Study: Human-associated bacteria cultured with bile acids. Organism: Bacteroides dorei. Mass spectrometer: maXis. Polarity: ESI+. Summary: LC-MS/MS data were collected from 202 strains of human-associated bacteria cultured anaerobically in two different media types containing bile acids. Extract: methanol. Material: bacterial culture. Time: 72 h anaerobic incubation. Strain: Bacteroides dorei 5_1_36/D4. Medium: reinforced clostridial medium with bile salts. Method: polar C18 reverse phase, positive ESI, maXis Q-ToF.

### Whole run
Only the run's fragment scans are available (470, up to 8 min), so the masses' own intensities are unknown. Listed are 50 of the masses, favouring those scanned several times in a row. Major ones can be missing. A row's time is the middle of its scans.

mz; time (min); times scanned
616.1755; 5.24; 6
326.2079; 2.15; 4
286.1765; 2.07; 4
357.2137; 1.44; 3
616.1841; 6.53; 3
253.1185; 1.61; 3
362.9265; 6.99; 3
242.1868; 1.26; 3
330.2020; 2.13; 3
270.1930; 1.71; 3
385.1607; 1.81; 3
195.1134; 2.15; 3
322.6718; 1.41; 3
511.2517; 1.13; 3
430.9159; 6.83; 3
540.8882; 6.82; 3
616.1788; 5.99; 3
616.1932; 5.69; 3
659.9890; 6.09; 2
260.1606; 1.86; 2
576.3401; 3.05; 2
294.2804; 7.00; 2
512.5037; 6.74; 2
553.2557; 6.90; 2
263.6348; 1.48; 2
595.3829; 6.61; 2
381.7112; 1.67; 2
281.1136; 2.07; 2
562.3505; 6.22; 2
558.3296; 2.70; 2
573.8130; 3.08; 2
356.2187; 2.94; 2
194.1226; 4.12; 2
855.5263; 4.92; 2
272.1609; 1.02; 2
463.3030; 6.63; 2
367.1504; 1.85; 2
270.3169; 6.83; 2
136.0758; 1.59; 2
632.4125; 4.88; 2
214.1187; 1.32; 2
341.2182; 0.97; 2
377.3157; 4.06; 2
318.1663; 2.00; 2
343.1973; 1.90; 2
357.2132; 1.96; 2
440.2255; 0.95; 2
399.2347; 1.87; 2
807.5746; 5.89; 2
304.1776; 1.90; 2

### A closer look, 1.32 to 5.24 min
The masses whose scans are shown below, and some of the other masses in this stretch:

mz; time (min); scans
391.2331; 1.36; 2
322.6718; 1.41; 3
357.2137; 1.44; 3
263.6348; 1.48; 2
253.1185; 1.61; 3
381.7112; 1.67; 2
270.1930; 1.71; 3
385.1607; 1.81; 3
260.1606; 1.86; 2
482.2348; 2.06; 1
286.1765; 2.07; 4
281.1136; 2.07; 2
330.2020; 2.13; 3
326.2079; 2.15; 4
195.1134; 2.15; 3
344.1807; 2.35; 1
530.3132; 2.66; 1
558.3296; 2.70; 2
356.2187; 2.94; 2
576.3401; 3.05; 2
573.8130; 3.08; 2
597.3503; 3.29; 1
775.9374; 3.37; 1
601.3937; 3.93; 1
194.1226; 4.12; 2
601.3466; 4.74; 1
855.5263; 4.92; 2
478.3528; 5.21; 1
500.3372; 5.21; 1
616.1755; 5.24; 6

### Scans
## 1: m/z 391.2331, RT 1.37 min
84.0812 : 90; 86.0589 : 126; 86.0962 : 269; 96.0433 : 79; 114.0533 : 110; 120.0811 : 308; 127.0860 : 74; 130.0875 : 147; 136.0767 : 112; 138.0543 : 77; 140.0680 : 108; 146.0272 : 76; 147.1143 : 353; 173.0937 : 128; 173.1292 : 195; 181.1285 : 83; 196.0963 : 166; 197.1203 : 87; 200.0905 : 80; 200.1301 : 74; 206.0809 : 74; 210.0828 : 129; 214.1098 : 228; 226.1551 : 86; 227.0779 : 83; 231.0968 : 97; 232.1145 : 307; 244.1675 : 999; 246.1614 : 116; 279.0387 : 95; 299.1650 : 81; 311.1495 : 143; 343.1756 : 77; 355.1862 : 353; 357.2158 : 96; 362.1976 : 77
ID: By mass alone: 120.0811 C8H10N+, 86.0962 C5H12N+, 84.0812 C5H10N+. Formula: undetermined. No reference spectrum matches.

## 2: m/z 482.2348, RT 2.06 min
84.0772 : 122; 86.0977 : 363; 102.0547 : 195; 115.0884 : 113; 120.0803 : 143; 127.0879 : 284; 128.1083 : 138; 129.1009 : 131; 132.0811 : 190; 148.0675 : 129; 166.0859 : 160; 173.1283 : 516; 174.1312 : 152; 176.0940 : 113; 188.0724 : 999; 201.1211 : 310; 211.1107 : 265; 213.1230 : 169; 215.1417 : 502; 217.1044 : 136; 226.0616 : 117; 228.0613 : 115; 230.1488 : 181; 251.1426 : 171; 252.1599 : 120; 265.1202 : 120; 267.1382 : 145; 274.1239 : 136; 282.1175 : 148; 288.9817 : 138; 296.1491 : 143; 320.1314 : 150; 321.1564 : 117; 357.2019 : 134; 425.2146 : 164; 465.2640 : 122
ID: By mass alone: 132.0811 C9H10N+, 120.0803 C8H10N+, 102.0547 C4H8NO2+. Formula: undetermined. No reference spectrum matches.

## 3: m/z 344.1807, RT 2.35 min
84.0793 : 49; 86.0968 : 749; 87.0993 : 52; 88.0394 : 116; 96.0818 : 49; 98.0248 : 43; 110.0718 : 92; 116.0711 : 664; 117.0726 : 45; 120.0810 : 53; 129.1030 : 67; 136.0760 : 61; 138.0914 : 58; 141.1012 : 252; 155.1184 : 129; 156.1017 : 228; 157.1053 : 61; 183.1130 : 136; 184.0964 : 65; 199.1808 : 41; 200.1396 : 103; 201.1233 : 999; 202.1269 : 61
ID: [M+H]+ of C15H25N3O6; a weak lead is Asp-Ile-Pro, CCC(C)C(NC(=O)C(N)CC(=O)O)C(=O)N1CCCC1C(=O)O or something close to it. (p = 0.51). Likely class: Carboxylic acids and derivatives.
Peak formulas, by exact mass:
- 201.1233 C9H17N2O3+
- 200.1396 C9H18N3O2+
- 199.1808 C11H23N2O+
- 184.0964 C9H14NO3+
- 183.1130 C9H15N2O2+
- 156.1017 C8H14NO2+
- 155.1184 C8H15N2O+
- 138.0914 C8H12NO+
- 136.0760 C8H10NO+
- 129.1030 C6H13N2O+
- 120.0810 C8H10N+
- 116.0711 C5H10NO2+
- 110.0718 C5H8N3+
- 88.0394 C3H6NO2+
- 86.0968 C5H12N+
Structure candidates for C15H25N3O6 [M+H]+, most likely first:
- Asp-Ile-Pro, CCC(C)C(NC(=O)C(N)CC(=O)O)C(=O)N1CCCC1C(=O)O, p=0.38
- Asp-Leu-Pro, CC(C)CC(NC(=O)C(N)CC(=O)O)C(=O)N1CCCC1C(=O)O, p=0.04
- none of these, p=0.58

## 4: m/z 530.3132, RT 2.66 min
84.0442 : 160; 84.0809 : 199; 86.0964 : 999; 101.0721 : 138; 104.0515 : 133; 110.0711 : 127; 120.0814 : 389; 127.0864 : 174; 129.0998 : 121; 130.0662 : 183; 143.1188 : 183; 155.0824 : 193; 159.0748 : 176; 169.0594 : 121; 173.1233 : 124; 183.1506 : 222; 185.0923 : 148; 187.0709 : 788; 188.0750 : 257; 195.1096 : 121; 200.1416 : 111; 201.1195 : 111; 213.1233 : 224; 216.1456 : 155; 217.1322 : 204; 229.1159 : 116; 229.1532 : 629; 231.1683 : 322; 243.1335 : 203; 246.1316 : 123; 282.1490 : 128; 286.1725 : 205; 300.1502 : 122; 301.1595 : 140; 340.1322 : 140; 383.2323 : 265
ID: By mass alone: 143.1188 C7H15N2O+, 120.0814 C8H10N+, 110.0711 C5H8N3+, 86.0964 C5H12N+, 84.0809 C5H10N+, 84.0442 C4H6NO+. Formula: undetermined. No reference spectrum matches.

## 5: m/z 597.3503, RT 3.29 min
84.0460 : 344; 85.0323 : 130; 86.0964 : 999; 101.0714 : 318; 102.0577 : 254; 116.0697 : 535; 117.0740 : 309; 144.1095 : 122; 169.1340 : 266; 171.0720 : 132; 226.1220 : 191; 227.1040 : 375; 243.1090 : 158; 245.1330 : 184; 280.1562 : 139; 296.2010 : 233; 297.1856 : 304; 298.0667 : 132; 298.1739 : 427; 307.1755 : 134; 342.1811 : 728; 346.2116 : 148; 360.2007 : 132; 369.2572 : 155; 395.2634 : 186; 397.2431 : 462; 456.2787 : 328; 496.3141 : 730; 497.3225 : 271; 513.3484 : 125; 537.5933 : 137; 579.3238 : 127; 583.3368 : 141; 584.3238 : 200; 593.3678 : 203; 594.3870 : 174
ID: By mass alone: 169.1340 C9H17N2O+, 116.0697 C5H10NO2+, 101.0714 C4H9N2O+, 86.0964 C5H12N+. Formula: undetermined. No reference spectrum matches.

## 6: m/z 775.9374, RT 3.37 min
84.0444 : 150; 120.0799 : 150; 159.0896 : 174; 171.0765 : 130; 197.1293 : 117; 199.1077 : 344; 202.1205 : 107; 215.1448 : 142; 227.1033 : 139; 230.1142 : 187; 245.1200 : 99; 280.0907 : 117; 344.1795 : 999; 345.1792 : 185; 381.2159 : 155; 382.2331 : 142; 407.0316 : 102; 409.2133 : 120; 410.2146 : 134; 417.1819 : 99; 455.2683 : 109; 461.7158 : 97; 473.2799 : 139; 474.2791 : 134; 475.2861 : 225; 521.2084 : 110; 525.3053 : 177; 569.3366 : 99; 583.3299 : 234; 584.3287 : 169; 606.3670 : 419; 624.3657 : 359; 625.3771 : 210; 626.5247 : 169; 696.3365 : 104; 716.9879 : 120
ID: By mass alone: 120.0799 C8H10N+, 84.0444 C4H6NO+. Formula: undetermined. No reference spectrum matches.

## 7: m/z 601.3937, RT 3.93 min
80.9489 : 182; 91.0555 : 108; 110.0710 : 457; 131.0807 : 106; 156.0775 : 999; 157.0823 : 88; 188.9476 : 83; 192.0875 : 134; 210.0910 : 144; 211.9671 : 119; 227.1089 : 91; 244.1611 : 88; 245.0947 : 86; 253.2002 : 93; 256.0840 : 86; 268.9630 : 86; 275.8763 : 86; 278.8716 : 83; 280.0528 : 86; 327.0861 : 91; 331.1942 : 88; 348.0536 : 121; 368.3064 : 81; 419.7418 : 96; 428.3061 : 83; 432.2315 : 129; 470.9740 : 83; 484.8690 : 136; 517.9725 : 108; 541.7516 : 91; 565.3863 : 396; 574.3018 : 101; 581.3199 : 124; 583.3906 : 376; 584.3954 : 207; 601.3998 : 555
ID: Best ion formula, uncertain: C33H53N4O6+. (p = 0.55).
Peak formulas, by exact mass:
- 601.3998 C33H53N4O6+ (precursor)
- 584.3954 C33H52N4O5+•
- 368.3064 C24H38N3+
- 210.0910 C14H12NO+
- 192.0875 C7H14NO5+
- 156.0775 C6H10N3O2+
- 131.0807 C5H11N2O2+
- 110.0710 C5H8N3+

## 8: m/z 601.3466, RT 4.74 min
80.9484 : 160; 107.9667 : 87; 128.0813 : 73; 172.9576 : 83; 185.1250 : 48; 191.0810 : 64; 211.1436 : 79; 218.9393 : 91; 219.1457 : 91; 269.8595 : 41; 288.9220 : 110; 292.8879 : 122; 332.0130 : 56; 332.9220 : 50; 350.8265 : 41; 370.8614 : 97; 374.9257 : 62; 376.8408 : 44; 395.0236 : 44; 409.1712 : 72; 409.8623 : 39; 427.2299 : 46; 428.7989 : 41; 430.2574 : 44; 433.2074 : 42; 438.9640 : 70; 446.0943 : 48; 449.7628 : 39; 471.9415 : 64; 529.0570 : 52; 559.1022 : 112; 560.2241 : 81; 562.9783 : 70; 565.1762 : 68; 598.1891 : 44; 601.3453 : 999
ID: Best ion formula, uncertain: C31H50N2NaO8+. Another ion of the same compound would help confirm this.

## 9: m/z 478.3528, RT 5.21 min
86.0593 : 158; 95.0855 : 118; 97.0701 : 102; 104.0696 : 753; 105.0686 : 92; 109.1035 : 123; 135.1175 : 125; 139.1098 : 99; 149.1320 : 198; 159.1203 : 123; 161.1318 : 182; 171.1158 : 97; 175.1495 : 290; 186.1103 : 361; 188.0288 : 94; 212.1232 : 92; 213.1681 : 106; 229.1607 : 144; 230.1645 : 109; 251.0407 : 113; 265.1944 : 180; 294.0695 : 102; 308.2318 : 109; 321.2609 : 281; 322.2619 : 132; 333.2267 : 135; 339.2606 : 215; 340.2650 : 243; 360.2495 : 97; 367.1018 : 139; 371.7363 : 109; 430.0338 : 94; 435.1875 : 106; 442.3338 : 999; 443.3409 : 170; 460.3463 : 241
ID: The ion is C28H48NO5+.

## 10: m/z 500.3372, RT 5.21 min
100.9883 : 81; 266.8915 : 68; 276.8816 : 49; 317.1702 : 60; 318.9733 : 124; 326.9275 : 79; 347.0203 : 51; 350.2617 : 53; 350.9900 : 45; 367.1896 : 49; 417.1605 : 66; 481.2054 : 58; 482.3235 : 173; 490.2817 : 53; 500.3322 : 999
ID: The ion is C28H47NNaO5+. Another ion of the same compound would help confirm this.

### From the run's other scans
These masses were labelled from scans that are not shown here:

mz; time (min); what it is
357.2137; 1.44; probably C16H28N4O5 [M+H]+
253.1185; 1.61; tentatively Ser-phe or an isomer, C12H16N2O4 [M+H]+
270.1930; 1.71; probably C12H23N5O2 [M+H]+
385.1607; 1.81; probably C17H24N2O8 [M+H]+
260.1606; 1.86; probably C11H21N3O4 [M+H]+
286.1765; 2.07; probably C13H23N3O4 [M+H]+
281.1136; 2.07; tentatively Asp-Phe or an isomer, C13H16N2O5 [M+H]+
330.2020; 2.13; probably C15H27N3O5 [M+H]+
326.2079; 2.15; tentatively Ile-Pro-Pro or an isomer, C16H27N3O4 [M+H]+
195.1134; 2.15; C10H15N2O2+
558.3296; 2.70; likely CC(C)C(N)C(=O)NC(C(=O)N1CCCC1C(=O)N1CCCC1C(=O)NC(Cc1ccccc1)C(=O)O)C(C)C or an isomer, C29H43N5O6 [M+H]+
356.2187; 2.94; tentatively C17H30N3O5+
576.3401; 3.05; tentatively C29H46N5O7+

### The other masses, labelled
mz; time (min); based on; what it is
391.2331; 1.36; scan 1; unknown
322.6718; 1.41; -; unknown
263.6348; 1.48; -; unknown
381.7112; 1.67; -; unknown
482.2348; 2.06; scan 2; unknown
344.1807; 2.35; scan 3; tentatively Asp-Ile-Pro or an isomer, C15H25N3O6 [M+H]+
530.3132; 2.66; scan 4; unknown
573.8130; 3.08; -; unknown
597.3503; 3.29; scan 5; unknown
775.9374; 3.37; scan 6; unknown
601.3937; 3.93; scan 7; tentatively C33H53N4O6+
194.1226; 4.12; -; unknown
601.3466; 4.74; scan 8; tentatively C31H50N2NaO8+
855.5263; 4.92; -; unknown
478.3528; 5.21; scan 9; probably C28H48NO5+
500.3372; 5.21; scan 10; probably C28H47NNaO5+
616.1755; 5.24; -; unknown